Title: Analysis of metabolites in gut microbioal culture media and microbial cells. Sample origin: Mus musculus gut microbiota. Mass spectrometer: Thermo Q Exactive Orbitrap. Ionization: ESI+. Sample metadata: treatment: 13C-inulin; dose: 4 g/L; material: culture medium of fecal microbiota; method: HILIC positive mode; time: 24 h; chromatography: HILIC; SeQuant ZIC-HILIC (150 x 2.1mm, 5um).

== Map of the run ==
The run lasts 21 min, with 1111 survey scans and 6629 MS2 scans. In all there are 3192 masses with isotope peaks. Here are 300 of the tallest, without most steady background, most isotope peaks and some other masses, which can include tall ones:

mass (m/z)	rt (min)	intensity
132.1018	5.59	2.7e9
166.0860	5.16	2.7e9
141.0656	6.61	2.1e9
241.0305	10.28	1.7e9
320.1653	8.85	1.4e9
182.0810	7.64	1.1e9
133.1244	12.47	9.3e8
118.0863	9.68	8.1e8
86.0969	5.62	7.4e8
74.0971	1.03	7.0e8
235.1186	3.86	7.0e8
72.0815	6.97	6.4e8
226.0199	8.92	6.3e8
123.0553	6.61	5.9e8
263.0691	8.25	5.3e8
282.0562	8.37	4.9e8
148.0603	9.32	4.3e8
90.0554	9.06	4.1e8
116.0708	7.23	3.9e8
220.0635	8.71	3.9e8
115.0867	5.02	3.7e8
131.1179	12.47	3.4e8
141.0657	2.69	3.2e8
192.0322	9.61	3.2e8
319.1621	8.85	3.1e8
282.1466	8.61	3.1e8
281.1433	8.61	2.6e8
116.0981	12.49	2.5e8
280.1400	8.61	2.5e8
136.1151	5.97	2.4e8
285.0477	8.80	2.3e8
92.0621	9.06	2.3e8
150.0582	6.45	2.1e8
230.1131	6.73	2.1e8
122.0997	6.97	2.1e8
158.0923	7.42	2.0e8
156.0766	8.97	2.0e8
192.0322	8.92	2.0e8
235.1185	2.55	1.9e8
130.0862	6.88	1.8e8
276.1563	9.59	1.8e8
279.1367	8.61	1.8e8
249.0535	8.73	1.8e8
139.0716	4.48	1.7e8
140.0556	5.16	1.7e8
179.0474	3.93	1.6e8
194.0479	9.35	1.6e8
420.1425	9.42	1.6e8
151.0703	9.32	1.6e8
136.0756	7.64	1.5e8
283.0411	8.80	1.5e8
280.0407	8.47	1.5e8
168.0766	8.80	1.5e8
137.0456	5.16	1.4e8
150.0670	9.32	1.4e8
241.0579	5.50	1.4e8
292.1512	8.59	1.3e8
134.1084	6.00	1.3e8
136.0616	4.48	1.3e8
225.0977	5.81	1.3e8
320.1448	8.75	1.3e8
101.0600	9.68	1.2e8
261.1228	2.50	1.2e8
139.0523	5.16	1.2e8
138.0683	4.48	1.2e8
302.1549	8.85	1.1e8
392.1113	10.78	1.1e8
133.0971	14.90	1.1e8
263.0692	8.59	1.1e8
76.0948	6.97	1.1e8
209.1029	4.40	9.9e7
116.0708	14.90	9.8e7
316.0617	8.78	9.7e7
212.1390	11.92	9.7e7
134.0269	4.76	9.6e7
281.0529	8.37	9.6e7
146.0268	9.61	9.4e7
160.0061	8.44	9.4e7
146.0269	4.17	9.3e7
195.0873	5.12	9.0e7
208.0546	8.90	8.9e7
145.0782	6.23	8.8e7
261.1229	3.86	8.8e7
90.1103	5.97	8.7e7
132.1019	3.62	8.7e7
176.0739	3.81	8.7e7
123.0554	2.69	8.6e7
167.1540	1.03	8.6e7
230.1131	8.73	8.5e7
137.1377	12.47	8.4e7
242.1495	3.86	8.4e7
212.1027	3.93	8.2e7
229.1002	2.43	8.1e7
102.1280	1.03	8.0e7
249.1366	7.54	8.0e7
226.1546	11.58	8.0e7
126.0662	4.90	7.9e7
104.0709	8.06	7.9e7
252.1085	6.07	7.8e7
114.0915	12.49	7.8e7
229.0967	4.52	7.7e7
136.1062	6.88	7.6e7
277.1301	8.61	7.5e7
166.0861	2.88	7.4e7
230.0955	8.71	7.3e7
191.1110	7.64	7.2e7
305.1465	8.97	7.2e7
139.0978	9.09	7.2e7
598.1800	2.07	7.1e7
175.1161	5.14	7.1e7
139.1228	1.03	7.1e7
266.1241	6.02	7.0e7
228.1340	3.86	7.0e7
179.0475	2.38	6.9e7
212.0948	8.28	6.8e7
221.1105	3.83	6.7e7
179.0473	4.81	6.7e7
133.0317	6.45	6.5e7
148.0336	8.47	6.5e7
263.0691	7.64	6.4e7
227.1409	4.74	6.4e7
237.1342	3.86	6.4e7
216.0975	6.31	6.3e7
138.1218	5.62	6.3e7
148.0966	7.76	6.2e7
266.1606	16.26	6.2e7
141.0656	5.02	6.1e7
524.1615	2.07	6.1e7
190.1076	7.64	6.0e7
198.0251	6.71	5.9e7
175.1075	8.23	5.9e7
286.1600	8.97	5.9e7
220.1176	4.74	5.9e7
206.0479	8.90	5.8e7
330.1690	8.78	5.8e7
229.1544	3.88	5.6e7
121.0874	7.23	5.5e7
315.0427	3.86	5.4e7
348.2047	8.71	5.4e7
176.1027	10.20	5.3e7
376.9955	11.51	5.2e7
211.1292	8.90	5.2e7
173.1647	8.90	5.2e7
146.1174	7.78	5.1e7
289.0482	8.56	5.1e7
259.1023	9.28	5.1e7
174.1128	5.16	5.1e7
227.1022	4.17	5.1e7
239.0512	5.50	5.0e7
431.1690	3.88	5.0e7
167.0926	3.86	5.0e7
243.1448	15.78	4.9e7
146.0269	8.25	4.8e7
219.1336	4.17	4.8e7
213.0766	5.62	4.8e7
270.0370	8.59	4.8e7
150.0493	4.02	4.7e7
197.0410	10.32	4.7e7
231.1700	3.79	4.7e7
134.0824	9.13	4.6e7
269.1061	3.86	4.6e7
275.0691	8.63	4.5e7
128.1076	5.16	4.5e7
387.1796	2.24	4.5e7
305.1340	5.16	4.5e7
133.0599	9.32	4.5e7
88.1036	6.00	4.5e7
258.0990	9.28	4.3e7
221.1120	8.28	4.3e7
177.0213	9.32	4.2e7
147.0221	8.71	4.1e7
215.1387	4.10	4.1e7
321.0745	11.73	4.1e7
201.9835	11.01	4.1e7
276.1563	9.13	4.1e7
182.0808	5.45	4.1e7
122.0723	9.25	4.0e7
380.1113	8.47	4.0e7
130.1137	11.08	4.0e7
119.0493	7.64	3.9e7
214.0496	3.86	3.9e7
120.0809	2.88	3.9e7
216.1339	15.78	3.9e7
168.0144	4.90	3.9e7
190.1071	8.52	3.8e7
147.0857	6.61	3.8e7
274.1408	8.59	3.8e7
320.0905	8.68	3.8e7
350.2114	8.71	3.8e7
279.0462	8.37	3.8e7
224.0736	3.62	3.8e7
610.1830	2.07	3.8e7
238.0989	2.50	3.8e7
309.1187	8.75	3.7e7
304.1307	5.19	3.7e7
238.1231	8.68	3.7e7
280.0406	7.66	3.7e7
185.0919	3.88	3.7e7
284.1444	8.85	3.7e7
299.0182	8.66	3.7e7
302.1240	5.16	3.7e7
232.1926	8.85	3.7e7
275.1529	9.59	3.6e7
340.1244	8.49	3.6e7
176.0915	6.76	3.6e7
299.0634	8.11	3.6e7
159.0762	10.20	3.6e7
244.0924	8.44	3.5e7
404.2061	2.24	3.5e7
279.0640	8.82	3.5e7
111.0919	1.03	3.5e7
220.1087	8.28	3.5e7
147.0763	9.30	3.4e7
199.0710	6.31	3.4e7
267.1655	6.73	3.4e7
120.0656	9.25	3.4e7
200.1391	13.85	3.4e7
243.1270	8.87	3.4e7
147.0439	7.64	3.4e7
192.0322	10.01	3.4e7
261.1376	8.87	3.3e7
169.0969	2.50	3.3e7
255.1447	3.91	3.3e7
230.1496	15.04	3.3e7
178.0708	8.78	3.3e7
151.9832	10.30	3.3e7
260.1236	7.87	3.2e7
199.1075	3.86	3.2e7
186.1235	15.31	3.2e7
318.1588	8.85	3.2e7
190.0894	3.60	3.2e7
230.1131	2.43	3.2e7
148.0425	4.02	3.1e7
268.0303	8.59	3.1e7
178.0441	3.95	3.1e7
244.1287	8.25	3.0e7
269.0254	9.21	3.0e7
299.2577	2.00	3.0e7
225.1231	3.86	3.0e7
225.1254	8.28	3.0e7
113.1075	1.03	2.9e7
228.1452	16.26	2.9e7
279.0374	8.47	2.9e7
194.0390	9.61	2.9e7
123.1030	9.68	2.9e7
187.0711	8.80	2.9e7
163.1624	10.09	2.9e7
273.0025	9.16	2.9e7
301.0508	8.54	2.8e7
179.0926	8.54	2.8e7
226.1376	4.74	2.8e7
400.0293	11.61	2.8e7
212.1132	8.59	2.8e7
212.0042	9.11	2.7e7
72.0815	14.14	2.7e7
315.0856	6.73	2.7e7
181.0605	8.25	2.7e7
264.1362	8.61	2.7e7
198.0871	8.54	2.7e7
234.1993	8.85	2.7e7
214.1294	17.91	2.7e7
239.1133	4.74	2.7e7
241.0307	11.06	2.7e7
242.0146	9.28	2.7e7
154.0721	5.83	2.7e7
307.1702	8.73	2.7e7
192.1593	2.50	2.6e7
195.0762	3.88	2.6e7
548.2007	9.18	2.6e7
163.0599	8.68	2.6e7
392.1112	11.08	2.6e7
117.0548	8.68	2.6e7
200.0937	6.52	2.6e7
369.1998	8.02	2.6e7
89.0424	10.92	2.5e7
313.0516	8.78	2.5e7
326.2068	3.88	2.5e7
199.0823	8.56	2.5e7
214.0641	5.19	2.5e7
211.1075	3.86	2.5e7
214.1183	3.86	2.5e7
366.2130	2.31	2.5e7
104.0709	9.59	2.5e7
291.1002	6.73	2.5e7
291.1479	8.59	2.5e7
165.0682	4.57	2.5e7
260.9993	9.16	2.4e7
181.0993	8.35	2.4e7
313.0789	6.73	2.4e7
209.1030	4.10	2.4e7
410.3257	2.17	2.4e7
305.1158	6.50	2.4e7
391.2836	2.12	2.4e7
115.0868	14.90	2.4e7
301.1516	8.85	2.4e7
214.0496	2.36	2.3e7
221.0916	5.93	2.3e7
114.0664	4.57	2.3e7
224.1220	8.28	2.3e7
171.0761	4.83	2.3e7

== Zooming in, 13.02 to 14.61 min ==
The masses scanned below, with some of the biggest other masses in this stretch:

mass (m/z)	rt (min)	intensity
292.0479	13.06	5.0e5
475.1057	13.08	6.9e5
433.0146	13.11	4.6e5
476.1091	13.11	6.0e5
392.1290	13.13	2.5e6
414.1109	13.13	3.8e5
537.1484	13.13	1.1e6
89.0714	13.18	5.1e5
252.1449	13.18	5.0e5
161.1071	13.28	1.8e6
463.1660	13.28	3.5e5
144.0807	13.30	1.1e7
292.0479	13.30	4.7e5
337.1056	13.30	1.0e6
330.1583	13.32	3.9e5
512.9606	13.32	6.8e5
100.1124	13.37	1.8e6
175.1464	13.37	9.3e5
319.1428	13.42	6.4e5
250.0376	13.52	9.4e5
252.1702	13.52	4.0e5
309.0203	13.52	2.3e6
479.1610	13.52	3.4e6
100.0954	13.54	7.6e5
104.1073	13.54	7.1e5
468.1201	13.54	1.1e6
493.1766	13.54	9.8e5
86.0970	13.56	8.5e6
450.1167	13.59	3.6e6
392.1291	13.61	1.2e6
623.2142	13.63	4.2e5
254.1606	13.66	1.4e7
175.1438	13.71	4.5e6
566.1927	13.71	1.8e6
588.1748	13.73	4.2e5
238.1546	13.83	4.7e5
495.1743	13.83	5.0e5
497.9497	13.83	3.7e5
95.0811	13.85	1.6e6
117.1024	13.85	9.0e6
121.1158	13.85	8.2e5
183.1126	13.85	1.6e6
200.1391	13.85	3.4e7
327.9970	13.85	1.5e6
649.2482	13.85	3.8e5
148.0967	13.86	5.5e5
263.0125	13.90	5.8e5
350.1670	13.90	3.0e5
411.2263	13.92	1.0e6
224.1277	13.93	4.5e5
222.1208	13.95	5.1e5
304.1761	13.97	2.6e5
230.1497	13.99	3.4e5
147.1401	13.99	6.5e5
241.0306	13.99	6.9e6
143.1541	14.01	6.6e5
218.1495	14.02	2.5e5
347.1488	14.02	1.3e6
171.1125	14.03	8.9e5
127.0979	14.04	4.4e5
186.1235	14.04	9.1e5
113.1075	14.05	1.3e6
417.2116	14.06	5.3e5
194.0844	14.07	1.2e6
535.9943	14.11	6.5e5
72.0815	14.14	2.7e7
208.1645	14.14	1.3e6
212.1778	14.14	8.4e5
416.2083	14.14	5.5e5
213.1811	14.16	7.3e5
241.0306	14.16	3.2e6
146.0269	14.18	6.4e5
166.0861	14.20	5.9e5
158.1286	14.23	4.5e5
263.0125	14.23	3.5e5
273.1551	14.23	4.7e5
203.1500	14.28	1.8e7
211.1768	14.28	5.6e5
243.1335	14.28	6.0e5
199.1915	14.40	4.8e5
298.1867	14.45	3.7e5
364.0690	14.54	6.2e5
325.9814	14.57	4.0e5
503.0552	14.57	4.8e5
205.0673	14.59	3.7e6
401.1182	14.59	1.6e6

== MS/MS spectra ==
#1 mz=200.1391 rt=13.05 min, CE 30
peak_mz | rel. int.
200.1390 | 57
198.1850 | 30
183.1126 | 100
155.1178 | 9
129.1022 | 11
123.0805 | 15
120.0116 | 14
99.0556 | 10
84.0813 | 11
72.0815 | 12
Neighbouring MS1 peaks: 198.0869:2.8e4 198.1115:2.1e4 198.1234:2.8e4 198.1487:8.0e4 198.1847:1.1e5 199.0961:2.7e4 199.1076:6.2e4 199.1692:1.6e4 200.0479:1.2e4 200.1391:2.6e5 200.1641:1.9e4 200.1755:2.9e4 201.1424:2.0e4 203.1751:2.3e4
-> Ion formula C9H18N3O2+; adduct and structure open.
Assigned peaks:
  m/z 200.1390 C9H18N3O2+ (precursor)
  m/z 183.1126 C9H15N2O2+
  m/z 155.1178 C8H15N2O+
  m/z 129.1022 C6H13N2O+
  m/z 123.0805 C8H11O+
  m/z 99.0556 C4H7N2O+
  m/z 84.0813 C5H10N+
  m/z 72.0815 C4H10N+

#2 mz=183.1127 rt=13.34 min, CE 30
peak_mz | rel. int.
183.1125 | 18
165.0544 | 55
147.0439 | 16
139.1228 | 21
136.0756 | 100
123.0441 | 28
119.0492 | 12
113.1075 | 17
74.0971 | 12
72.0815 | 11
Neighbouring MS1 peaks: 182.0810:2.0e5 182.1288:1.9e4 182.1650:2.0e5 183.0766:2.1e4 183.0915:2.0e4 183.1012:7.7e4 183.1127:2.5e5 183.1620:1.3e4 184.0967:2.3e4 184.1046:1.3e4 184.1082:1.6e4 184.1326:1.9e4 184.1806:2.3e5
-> This mass peaks at the same time as that of scan 1, and the two masses fit one molecule, C9H17N3O2, as [M+H]+ there and [M+H-NH3]+ here. The ion is then C9H15N2O2+.
Assigned peaks:
  m/z 183.1125 C9H15N2O2+ (precursor)
  m/z 139.1228 C8H15N2+
  m/z 136.0756 C8H10NO+
  m/z 123.0441 C7H7O2+
  m/z 119.0492 C8H7O+
  m/z 113.1075 C6H13N2+
  m/z 74.0971 C4H12N+
  m/z 72.0815 C4H10N+

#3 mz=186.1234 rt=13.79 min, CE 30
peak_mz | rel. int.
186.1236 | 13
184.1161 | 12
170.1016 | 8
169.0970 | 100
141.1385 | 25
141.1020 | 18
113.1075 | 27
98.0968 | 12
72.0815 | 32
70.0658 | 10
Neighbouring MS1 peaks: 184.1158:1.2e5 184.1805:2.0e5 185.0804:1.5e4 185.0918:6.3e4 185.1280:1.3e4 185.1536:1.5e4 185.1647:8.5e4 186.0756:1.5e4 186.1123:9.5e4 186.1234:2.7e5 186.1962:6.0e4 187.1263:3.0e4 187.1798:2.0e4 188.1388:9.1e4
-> Ion formula C8H16N3O2+; adduct and structure open.
Assigned peaks:
  m/z 186.1236 C8H16N3O2+ (precursor)
  m/z 169.0970 C8H13N2O2+
  m/z 141.1020 C7H13N2O+
  m/z 113.1075 C6H13N2+
  m/z 98.0968 C6H12N+
  m/z 72.0815 C4H10N+
  m/z 70.0658 C4H8N+

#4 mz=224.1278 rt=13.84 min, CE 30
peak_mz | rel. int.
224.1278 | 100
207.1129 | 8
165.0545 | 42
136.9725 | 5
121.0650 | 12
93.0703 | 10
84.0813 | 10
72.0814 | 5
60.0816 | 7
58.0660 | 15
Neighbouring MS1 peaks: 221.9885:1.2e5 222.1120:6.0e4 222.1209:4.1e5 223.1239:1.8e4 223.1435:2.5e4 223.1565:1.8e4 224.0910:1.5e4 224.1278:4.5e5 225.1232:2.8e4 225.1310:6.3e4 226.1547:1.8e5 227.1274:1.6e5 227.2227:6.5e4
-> Ion formula C12H18NO3+; adduct and structure open.
Assigned peaks:
  m/z 224.1278 C12H18NO3+ (precursor)
  m/z 165.0545 C9H9O3+
  m/z 121.0650 C8H9O+
  m/z 93.0703 C7H9+
  m/z 84.0813 C5H10N+
  m/z 72.0814 C4H10N+
  m/z 60.0816 C3H10N+
  m/z 58.0660 C3H8N+

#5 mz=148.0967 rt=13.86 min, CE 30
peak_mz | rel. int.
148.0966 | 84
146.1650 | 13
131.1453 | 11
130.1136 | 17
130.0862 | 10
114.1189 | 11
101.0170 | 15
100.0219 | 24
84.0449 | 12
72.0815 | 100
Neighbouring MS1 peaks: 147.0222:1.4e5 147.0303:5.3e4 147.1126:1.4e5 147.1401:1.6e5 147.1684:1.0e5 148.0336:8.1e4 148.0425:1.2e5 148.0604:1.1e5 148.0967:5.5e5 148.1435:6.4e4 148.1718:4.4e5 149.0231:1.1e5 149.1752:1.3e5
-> Ion formula C6H14NO3+; adduct and structure open.
Assigned peaks:
  m/z 148.0966 C6H14NO3+ (precursor)
  m/z 130.0862 C6H12NO2+
  m/z 84.0449 C4H6NO+
  m/z 72.0815 C4H10N+

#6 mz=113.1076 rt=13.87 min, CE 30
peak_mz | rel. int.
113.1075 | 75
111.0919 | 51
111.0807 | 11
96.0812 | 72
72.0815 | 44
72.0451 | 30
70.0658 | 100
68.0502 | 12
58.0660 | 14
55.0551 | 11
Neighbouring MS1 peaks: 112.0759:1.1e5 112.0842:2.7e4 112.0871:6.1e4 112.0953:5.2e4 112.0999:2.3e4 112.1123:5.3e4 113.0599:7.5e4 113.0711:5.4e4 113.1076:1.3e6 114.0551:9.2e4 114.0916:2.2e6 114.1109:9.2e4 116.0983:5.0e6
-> Ion formula C6H13N2+; adduct and structure open.
Assigned peaks:
  m/z 113.1075 C6H13N2+ (precursor)
  m/z 96.0812 C6H10N+
  m/z 72.0815 C4H10N+
  m/z 70.0658 C4H8N+
  m/z 68.0502 C4H6N+
  m/z 58.0660 C3H8N+
  m/z 55.0551 C4H7+

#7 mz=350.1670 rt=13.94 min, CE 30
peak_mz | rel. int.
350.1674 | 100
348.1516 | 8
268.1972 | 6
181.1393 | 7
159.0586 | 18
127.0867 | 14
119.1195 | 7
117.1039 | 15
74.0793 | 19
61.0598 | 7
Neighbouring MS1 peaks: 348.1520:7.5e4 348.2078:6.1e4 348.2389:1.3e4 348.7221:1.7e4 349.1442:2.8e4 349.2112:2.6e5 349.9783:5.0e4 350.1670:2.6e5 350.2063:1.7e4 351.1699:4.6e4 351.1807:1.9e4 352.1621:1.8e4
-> Low-mass fragments fit 127.0867 C6H11N2O+. No formula scored well. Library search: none.

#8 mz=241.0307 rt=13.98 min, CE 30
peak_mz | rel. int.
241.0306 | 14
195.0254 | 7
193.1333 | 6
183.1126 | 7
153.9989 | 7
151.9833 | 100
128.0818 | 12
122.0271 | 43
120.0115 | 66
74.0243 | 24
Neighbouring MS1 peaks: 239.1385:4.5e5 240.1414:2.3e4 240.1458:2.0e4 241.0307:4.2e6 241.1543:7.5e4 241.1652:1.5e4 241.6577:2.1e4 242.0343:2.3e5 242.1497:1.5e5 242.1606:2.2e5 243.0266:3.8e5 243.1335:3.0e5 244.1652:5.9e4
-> Cystine, C6H12N2O4S2, [M+H]+, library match (level 2). SMILES NC(CSSCC(N)C(=O)O)C(=O)O.
Assigned peaks:
  m/z 241.0306 C6H13N2O4S2+ (precursor)
  m/z 195.0254 C5H11N2O2S2+
  m/z 153.9989 C3H8NO2S2+
  m/z 151.9833 C3H6NO2S2+
  m/z 122.0271 C3H8NO2S+
  m/z 120.0115 C3H6NO2S+
  m/z 74.0243 C2H4NO2+

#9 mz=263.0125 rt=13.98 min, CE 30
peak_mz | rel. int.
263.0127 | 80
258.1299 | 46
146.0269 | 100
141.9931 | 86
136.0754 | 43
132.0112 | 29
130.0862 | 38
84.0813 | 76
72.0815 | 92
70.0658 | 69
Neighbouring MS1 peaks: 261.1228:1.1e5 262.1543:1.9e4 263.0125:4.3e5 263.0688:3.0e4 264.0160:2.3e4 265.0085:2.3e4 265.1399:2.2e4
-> Likely Cystine, NC(CSSCC(N)C(=O)O)C(=O)O (C6H12N2O4S2, [M+Na]+). Another ion of the same compound would help confirm this.
Assigned peaks:
  m/z 263.0127 C6H12N2NaO4S2+ (precursor)
  m/z 146.0269 C5H8NO2S+
  m/z 141.9931 C3H5NNaO2S+
  m/z 132.0112 C4H6NO2S+
  m/z 130.0862 C6H12NO2+
  m/z 84.0813 C5H10N+
  m/z 72.0815 C4H10N+
  m/z 70.0658 C4H8N+

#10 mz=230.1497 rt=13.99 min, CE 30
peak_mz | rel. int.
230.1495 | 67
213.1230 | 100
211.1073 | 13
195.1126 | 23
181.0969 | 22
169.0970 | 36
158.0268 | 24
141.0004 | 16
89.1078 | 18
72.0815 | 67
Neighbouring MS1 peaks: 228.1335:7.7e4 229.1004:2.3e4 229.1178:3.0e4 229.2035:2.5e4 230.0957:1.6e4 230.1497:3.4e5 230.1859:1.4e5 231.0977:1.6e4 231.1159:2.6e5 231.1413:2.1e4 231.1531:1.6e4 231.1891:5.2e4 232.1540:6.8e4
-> Ion formula C10H20N3O3+; adduct and structure open.
Assigned peaks:
  m/z 230.1495 C10H20N3O3+ (precursor)
  m/z 213.1230 C10H17N2O3+
  m/z 195.1126 C10H15N2O2+
  m/z 181.0969 C9H13N2O2+
  m/z 169.0970 C8H13N2O2+
  m/z 89.1078 C4H13N2+
  m/z 72.0815 C4H10N+

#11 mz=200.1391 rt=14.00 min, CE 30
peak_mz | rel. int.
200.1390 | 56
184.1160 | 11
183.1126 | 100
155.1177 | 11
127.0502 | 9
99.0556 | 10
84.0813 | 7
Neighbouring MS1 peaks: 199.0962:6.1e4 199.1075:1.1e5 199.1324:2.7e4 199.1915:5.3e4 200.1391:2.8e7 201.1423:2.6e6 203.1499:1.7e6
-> Ion formula C9H18N3O2+; adduct and structure open.
Assigned peaks:
  m/z 200.1390 C9H18N3O2+ (precursor)
  m/z 183.1126 C9H15N2O2+
  m/z 155.1177 C8H15N2O+
  m/z 127.0502 C5H7N2O2+
  m/z 99.0556 C4H7N2O+
  m/z 84.0813 C5H10N+

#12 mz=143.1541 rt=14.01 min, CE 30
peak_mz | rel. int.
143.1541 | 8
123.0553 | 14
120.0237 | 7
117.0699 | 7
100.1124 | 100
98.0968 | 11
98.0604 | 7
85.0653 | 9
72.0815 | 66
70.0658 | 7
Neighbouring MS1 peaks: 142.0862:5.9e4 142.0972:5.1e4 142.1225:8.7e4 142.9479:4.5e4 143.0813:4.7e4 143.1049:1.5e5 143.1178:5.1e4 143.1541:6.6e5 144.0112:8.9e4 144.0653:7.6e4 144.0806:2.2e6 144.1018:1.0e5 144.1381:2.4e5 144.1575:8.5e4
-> Ion formula C8H19N2+; adduct and structure open.
Assigned peaks:
  m/z 143.1541 C8H19N2+ (precursor)
  m/z 100.1124 C6H14N+
  m/z 98.0968 C6H12N+
  m/z 72.0815 C4H10N+
  m/z 70.0658 C4H8N+

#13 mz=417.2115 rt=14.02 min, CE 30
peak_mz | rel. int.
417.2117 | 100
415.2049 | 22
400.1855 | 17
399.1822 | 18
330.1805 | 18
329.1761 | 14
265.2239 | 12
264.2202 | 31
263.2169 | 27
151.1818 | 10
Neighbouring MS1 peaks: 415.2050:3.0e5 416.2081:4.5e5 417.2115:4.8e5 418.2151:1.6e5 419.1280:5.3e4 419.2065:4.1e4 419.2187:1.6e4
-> Losses from the precursor: NH3 to 400.1855. No formula scored well. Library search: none.

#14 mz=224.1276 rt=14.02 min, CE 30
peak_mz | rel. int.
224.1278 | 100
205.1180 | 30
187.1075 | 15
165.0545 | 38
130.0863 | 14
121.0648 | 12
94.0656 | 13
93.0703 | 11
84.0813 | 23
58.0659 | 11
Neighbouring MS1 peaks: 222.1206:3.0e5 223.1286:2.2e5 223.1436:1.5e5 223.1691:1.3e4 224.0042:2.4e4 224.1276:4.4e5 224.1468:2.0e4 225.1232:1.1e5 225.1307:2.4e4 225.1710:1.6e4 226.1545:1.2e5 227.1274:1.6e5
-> Best ion formula, uncertain: C12H18NO3+.
Assigned peaks:
  m/z 224.1278 C12H18NO3+ (precursor)
  m/z 165.0545 C9H9O3+
  m/z 130.0863 C6H12NO2+
  m/z 121.0648 C8H9O+
  m/z 94.0656 C6H8N+
  m/z 93.0703 C7H9+
  m/z 84.0813 C5H10N+
  m/z 58.0659 C3H8N+

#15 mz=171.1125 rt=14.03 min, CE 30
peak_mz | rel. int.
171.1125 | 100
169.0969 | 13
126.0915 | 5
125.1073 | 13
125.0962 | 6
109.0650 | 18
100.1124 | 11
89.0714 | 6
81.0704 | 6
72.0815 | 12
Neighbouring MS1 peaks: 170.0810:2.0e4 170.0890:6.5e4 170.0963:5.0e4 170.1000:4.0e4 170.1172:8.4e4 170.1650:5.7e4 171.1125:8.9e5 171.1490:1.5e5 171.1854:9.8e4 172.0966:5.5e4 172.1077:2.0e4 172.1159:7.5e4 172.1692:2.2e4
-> Ion formula C8H15N2O2+; adduct and structure open.
Assigned peaks:
  m/z 171.1125 C8H15N2O2+ (precursor)
  m/z 126.0915 C7H12NO+
  m/z 125.1073 C7H13N2+
  m/z 109.0650 C7H9O+
  m/z 100.1124 C6H14N+
  m/z 89.0714 C3H9N2O+
  m/z 81.0704 C6H9+
  m/z 72.0815 C4H10N+

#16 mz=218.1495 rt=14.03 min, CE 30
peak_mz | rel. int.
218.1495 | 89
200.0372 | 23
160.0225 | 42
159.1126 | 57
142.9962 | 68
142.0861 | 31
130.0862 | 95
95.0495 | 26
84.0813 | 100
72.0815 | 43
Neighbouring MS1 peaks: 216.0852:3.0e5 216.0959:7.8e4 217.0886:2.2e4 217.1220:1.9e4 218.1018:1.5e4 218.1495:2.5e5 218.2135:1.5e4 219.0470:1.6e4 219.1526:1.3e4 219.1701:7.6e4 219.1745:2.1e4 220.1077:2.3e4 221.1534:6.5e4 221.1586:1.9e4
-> Best ion formula, uncertain: C9H20N3O3+. Another ion of the same compound would help confirm this.
Assigned peaks:
  m/z 218.1495 C9H20N3O3+ (precursor)
  m/z 159.1126 C7H15N2O2+
  m/z 142.0861 C7H12NO2+
  m/z 130.0862 C6H12NO2+
  m/z 95.0495 C6H7O+
  m/z 84.0813 C5H10N+
  m/z 72.0815 C4H10N+

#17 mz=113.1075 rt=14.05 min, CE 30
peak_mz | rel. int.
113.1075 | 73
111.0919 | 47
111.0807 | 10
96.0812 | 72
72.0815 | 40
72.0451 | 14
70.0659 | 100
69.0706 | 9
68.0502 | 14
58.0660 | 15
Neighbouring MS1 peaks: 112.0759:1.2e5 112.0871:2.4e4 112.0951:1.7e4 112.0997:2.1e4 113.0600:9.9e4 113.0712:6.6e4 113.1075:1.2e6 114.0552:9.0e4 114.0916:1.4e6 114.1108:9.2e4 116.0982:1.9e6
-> Ion formula C6H13N2+; adduct and structure open.
Assigned peaks:
  m/z 113.1075 C6H13N2+ (precursor)
  m/z 96.0812 C6H10N+
  m/z 72.0815 C4H10N+
  m/z 70.0659 C4H8N+
  m/z 69.0706 C5H9+
  m/z 68.0502 C4H6N+
  m/z 58.0660 C3H8N+

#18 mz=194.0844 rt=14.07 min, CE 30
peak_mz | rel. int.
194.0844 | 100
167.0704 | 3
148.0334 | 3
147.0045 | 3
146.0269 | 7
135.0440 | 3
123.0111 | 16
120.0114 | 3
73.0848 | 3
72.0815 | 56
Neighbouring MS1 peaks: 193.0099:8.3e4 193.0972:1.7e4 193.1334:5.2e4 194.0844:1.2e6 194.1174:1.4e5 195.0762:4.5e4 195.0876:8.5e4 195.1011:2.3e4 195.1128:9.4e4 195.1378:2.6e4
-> Ion formula C7H16NO3S+; adduct and structure open. Likely class: Organic sulfonic acids and derivatives.
Structure candidates, most likely first:
  C=C[N+](C)(C)CCCS(=O)(=O)O as [M]+ (in silico) (0.15)
  3-[2-hydroxypropyl(methyl)amino]propane-1-sulfonic acid, CC(O)CN(C)CCCS(=O)(=O)O as [M+H-H2O]+ (0.08)
  C[N+](C)(CCO)CCCS(=O)(=O)[O-] as [M+H-H2O]+ (0.06)
  something else (0.71)
Assigned peaks:
  m/z 194.0844 C7H16NO3S+ (precursor)
  m/z 146.0269 C5H8NO2S+
  m/z 123.0111 C3H7O3S+
  m/z 120.0114 C3H6NO2S+
  m/z 72.0815 C4H10N+

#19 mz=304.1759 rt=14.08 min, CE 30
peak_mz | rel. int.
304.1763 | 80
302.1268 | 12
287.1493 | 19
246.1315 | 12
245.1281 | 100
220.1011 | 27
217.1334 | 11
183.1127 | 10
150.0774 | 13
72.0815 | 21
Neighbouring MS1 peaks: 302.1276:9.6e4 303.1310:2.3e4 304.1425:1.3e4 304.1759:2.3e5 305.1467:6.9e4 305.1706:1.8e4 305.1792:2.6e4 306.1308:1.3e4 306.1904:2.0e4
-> Best ion formula, uncertain: C14H26NO6+. The call may need more than this one scan.

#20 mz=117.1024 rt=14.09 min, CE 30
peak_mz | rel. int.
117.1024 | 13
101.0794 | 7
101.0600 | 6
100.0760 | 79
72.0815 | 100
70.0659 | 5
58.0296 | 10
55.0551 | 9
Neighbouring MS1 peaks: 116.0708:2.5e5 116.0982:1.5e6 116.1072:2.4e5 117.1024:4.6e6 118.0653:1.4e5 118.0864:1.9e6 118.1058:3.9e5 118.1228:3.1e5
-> Ion formula C5H13N2O+; adduct and structure open.
Structure candidates for C5H12N2O [M+H]+, most likely first:
  N-(4-aminobutyl)formamide, NCCCCNC=O (in silico) (0.13)
  something else (0.87)
Assigned peaks:
  m/z 117.1024 C5H13N2O+ (precursor)
  m/z 100.0760 C5H10NO+
  m/z 72.0815 C4H10N+
  m/z 70.0659 C4H8N+
  m/z 58.0296 C2H4NO+
  m/z 55.0551 C4H7+

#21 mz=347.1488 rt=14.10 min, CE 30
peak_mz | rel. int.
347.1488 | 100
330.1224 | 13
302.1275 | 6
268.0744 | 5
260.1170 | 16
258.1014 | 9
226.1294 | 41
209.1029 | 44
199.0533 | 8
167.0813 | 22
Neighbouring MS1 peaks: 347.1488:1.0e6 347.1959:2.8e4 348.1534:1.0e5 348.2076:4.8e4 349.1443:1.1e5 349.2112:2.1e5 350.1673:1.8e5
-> Ion C12H23N6O4S+, likely [M+H]+ of C12H22N6O4S; structure open.
Assigned peaks:
  m/z 347.1488 C12H23N6O4S+ (precursor)
  m/z 330.1224 C12H20N5O4S+
  m/z 302.1275 C11H20N5O3S+
  m/z 268.0744 C11H14N3O3S+
  m/z 260.1170 C9H18N5O2S+
  m/z 258.1014 C9H16N5O2S+
  m/z 226.1294 C9H16N5O2+
  m/z 209.1029 C9H13N4O2+
  m/z 199.0533 C8H11N2O2S+
  m/z 167.0813 C8H11N2O2+

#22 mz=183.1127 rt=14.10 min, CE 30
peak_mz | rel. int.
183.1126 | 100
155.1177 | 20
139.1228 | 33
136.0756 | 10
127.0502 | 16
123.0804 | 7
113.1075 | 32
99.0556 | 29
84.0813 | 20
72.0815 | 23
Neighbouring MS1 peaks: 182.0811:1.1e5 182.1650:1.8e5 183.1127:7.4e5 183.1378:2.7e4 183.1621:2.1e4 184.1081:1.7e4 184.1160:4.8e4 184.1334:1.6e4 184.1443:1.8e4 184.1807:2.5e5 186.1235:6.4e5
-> This mass peaks at the same time as that of scan 1, and together they fit one molecule, C9H17N3O2, as [M+H]+ there and [M+H-NH3]+ here. So this ion is probably C9H15N2O2+.
Assigned peaks:
  m/z 183.1126 C9H15N2O2+ (precursor)
  m/z 155.1177 C8H15N2O+
  m/z 139.1228 C8H15N2+
  m/z 136.0756 C8H10NO+
  m/z 127.0502 C5H7N2O2+
  m/z 123.0804 C8H11O+
  m/z 113.1075 C6H13N2+
  m/z 99.0556 C4H7N2O+
  m/z 84.0813 C5H10N+
  m/z 72.0815 C4H10N+

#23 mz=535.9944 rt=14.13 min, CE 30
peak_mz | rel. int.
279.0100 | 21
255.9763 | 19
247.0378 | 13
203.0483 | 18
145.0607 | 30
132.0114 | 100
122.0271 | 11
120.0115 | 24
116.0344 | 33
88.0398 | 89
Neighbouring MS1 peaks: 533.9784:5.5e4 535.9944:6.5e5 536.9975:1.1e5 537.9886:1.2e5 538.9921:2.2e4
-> Low-mass fragments fit 145.0607 C5H9N2O3+, 116.0344 C4H6NO3+, 88.0398 C3H6NO2+. No formula scored well. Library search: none.

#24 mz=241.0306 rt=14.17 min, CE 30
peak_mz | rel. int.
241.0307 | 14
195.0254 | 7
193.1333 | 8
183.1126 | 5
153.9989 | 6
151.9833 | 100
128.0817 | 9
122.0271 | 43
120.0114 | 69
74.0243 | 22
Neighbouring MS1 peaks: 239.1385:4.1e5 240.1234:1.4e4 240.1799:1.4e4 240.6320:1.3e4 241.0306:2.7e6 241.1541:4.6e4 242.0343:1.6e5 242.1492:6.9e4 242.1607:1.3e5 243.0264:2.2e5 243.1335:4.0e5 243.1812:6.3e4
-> Neutral formula C6H12N2O4S2 ([M+H]+); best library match Cystine, SMILES NC(CSSCC(N)C(=O)O)C(=O)O.
Assigned peaks:
  m/z 241.0307 C6H13N2O4S2+ (precursor)
  m/z 195.0254 C5H11N2O2S2+
  m/z 153.9989 C3H8NO2S2+
  m/z 151.9833 C3H6NO2S2+
  m/z 122.0271 C3H8NO2S+
  m/z 120.0114 C3H6NO2S+
  m/z 74.0243 C2H4NO2+

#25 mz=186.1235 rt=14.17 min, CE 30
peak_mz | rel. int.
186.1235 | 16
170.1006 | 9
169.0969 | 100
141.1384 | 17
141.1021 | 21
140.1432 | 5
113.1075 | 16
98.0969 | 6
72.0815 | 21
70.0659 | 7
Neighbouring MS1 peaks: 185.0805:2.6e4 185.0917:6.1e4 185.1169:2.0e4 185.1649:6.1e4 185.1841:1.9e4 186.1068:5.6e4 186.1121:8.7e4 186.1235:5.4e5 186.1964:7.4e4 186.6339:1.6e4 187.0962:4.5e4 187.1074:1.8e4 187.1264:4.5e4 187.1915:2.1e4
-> Ion formula C8H16N3O2+; adduct and structure open.
Assigned peaks:
  m/z 186.1235 C8H16N3O2+ (precursor)
  m/z 169.0969 C8H13N2O2+
  m/z 141.1021 C7H13N2O+
  m/z 113.1075 C6H13N2+
  m/z 98.0969 C6H12N+
  m/z 72.0815 C4H10N+
  m/z 70.0659 C4H8N+

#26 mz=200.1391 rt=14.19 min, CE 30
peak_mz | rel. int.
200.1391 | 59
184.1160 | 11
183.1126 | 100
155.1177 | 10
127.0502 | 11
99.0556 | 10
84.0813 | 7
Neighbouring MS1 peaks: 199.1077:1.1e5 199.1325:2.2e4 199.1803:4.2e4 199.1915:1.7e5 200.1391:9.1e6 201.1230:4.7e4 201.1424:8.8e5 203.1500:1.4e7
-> Ion formula C9H18N3O2+; adduct and structure open.
Structure candidates for C9H17N3O2 [M+H]+, most likely first:
  3-(4-aminobutyl)-6-methylpiperazine-2,5-dione, CC1NC(=O)C(CCCCN)NC1=O (0.42)
  something else (0.58)
Assigned peaks:
  m/z 200.1391 C9H18N3O2+ (precursor)
  m/z 183.1126 C9H15N2O2+
  m/z 155.1177 C8H15N2O+
  m/z 127.0502 C5H7N2O2+
  m/z 99.0556 C4H7N2O+
  m/z 84.0813 C5H10N+

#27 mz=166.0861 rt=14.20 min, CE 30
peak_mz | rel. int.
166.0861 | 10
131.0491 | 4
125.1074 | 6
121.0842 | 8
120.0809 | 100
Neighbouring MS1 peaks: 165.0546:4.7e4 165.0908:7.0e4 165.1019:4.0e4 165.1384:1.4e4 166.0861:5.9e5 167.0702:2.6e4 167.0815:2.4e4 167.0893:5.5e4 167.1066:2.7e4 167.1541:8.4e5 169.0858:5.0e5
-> Level 3: C9H11NO2 | [M+H]+ | Phenylalanine or isomer | NC(Cc1ccccc1)C(=O)O.
Assigned peaks:
  m/z 166.0861 C9H12NO2+ (precursor)
  m/z 131.0491 C9H7O+
  m/z 120.0809 C8H10N+

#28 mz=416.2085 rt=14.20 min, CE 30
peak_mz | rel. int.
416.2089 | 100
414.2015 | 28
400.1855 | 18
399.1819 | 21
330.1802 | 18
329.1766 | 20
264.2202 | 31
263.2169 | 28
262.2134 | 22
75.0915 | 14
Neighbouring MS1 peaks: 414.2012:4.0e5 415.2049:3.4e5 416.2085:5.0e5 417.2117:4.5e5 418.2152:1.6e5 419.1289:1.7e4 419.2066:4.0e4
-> Losses from the precursor: NH3 to 399.1819. Low-mass fragments fit 75.0915 C3H11N2+. No formula scored well. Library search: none.

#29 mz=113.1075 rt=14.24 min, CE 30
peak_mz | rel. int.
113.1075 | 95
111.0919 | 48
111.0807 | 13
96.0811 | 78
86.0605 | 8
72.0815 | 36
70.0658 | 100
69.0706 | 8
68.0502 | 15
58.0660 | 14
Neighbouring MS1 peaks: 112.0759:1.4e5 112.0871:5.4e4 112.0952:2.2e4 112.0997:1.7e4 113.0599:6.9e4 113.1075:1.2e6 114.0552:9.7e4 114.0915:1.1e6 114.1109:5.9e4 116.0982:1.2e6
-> Ion formula C6H13N2+; adduct and structure open.
Assigned peaks:
  m/z 113.1075 C6H13N2+ (precursor)
  m/z 96.0811 C6H10N+
  m/z 72.0815 C4H10N+
  m/z 70.0658 C4H8N+
  m/z 69.0706 C5H9+
  m/z 68.0502 C4H6N+
  m/z 58.0660 C3H8N+

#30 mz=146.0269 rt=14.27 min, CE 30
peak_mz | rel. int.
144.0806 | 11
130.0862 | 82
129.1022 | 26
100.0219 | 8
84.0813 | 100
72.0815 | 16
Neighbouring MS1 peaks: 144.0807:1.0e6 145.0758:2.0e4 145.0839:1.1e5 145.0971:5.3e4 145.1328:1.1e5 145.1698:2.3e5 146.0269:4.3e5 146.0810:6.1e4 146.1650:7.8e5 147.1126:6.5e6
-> Ion formula C5H8NO2S+; adduct and structure open. A better scan would help confirm this. Some main peaks are unassigned, so the spectrum may be mixed. The spectrum may be mixed.

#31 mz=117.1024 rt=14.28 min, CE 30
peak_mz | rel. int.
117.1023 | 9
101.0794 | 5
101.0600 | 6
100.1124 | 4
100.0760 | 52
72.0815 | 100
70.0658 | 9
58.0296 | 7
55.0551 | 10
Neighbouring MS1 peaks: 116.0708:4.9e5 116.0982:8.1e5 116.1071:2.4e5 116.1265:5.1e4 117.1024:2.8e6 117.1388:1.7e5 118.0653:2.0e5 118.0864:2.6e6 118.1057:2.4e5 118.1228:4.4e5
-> Ion formula C5H13N2O+; adduct and structure open.
Structure candidates for C5H12N2O [M+H]+, most likely first:
  N-(4-aminobutyl)formamide, NCCCCNC=O (in silico) (0.13)
  something else (0.87)
Assigned peaks:
  m/z 117.1023 C5H13N2O+ (precursor)
  m/z 100.0760 C5H10NO+
  m/z 72.0815 C4H10N+
  m/z 70.0658 C4H8N+
  m/z 58.0296 C2H4NO+
  m/z 55.0551 C4H7+

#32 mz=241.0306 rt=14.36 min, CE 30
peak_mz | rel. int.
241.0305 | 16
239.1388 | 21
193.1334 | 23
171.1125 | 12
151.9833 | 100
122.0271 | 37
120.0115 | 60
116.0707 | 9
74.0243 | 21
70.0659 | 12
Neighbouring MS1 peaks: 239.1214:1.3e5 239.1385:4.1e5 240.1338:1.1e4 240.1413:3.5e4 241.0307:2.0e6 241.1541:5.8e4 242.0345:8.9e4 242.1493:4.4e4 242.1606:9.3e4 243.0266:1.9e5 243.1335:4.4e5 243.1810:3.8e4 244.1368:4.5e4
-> Level 3: C6H12N2O4S2 | [M+H]+ | Cystine or isomer | NC(CSSCC(N)C(=O)O)C(=O)O.
Assigned peaks:
  m/z 241.0305 C6H13N2O4S2+ (precursor)
  m/z 151.9833 C3H6NO2S2+
  m/z 122.0271 C3H8NO2S+
  m/z 120.0115 C3H6NO2S+
  m/z 74.0243 C2H4NO2+

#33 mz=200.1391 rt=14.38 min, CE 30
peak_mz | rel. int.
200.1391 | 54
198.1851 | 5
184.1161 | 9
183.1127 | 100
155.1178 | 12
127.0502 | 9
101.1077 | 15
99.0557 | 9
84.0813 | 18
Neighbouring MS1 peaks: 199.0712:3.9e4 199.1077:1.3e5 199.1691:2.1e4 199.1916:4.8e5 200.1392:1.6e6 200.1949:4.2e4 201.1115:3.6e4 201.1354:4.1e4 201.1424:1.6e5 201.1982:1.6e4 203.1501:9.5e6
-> Ion formula C9H18N3O2+; adduct and structure open.
Structure candidates for C9H17N3O2 [M+H]+, most likely first:
  3-(4-aminobutyl)-6-methylpiperazine-2,5-dione, CC1NC(=O)C(CCCCN)NC1=O (0.42)
  something else (0.58)
Assigned peaks:
  m/z 200.1391 C9H18N3O2+ (precursor)
  m/z 183.1127 C9H15N2O2+
  m/z 155.1178 C8H15N2O+
  m/z 127.0502 C5H7N2O2+
  m/z 101.1077 C5H13N2+
  m/z 99.0557 C4H7N2O+
  m/z 84.0813 C5H10N+

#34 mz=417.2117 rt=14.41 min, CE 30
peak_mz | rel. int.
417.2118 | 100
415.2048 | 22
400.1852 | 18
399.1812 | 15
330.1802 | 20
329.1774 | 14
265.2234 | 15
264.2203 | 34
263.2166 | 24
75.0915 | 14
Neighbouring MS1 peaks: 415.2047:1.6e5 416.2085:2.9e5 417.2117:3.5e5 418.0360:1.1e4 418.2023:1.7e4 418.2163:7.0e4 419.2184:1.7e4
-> Losses from the precursor: NH3 to 400.1852. Low-mass fragments fit 75.0915 C3H11N2+. No formula scored well. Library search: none.

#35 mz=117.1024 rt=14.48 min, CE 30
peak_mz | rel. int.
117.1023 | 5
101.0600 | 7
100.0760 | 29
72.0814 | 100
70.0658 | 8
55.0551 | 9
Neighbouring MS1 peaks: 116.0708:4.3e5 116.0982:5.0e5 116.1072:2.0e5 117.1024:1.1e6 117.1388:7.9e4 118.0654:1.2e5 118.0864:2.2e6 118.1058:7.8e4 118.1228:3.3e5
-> Ion formula C5H13N2O+; adduct and structure open.
Structure candidates for C5H12N2O [M+H]+, most likely first:
  N-(4-aminobutyl)formamide, NCCCCNC=O (in silico) (0.13)
  something else (0.87)
Assigned peaks:
  m/z 117.1023 C5H13N2O+ (precursor)
  m/z 100.0760 C5H10NO+
  m/z 72.0814 C4H10N+
  m/z 70.0658 C4H8N+
  m/z 55.0551 C4H7+

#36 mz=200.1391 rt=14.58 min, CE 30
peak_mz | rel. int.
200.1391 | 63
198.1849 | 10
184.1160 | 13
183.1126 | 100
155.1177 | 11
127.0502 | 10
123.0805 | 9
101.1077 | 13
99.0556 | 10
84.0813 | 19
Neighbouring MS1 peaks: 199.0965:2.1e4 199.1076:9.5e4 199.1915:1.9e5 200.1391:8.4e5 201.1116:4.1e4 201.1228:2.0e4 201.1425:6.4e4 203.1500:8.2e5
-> Ion formula C9H18N3O2+; adduct and structure open.
Assigned peaks:
  m/z 200.1391 C9H18N3O2+ (precursor)
  m/z 183.1126 C9H15N2O2+
  m/z 155.1177 C8H15N2O+
  m/z 127.0502 C5H7N2O2+
  m/z 123.0805 C8H11O+
  m/z 101.1077 C5H13N2+
  m/z 99.0556 C4H7N2O+
  m/z 84.0813 C5H10N+

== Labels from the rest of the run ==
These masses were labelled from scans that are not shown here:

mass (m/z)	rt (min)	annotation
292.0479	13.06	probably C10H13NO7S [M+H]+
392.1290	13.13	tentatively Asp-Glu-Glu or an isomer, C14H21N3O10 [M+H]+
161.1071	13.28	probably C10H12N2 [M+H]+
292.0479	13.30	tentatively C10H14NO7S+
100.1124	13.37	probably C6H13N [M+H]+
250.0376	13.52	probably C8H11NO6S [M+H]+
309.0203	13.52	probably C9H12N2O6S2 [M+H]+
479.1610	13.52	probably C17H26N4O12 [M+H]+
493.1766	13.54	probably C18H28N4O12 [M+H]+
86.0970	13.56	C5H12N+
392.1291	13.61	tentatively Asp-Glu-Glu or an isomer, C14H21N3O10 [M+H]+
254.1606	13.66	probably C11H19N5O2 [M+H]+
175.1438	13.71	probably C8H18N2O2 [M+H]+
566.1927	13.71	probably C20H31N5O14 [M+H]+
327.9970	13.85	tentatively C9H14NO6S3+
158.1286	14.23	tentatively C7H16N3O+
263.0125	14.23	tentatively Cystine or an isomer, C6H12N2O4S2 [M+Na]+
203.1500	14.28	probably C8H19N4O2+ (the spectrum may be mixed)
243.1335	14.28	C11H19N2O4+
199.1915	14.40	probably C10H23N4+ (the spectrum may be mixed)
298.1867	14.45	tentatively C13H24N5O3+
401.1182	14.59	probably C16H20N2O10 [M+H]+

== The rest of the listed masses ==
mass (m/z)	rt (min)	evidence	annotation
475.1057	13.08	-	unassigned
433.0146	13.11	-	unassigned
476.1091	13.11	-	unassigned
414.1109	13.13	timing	probably [M+Na]+ of the molecule that gives 392.1290 (tentatively Asp-Glu-Glu or an isomer)
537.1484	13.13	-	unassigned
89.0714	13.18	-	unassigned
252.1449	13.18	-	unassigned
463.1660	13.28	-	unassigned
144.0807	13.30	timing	probably [M+H-NH3]+ of the molecule that gives 161.1071 (C10H12N2)
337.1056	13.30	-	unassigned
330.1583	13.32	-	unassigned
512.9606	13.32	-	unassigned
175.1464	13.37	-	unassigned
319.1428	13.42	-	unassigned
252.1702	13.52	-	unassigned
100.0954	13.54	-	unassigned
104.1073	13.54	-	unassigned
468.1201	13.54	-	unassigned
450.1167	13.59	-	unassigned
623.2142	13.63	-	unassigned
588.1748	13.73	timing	probably [M+Na]+ of the molecule that gives 566.1927 (C20H31N5O14)
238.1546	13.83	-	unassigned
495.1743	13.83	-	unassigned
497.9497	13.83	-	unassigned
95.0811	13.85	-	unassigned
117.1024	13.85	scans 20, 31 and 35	C5H13N2O+
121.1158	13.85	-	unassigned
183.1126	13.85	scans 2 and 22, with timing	probably [M+H-NH3]+ of the molecule that gives 200.1391 (C9H17N3O2)
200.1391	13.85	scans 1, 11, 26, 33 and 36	C9H18N3O2+, which with 222.1208 and 183.1126 fits [M+H]+ of C9H17N3O2
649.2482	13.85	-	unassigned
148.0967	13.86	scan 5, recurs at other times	C6H14NO3+ (perhaps background, or a peak's tail)
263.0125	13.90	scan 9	likely Cystine, C6H12N2O4S2 [M+Na]+
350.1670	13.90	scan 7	unassigned
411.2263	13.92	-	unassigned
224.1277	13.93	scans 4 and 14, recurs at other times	C12H18NO3+ (perhaps background, or a peak's tail)
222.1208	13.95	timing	probably [M+Na]+ of the molecule that gives 200.1391 (C9H17N3O2)
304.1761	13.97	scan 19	tentatively C14H26NO6+
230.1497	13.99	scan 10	C10H20N3O3+
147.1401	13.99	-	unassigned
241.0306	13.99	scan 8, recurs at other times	putatively Cystine, C6H12N2O4S2 [M+H]+ (perhaps background, or a peak's tail)
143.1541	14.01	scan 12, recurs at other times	C8H19N2+ (perhaps background, or a peak's tail)
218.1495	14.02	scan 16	tentatively C9H20N3O3+
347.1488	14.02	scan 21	probably C12H22N6O4S [M+H]+
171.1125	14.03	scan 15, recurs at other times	C8H15N2O2+ (perhaps background, or a peak's tail)
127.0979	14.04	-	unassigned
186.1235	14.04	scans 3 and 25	C8H16N3O2+
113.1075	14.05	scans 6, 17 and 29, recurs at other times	C6H13N2+ (perhaps background, or a peak's tail)
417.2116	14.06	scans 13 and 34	unassigned
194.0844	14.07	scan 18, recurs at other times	C7H16NO3S+ (perhaps background, or a peak's tail)
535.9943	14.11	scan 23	unassigned
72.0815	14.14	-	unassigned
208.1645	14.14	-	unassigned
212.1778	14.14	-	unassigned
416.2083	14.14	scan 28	unassigned
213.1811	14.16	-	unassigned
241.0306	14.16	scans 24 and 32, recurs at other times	putatively Cystine, C6H12N2O4S2 [M+H]+ (perhaps background, or a peak's tail)
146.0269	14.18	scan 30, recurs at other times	probably C5H8NO2S+ (the spectrum may be mixed) (perhaps background, or a peak's tail)
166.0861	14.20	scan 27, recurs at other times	tentatively Phenylalanine or an isomer, C9H11NO2 [M+H]+ (perhaps background, or a peak's tail)
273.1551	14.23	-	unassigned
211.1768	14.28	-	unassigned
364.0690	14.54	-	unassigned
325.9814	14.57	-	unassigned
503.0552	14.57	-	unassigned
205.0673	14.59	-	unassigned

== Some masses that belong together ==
- At 13.13 min, 2 masses probably come from one molecule, tentatively Asp-Glu-Glu or an isomer (C14H21N3O10): 392.1290 [M+H]+ and 414.1109 [M+Na]+.
- At 13.28 min, 2 masses probably come from one molecule, C10H12N2: 161.1071 [M+H]+ and 144.0807 [M+H-NH3]+.
- At 13.71 min, 2 masses probably come from one molecule, C20H31N5O14: 566.1927 [M+H]+ and 588.1748 [M+Na]+.
- At 13.85 min, 3 masses probably come from one molecule, C9H17N3O2: 200.1391 [M+H]+, 222.1208 [M+Na]+ and 183.1126 [M+H-NH3]+.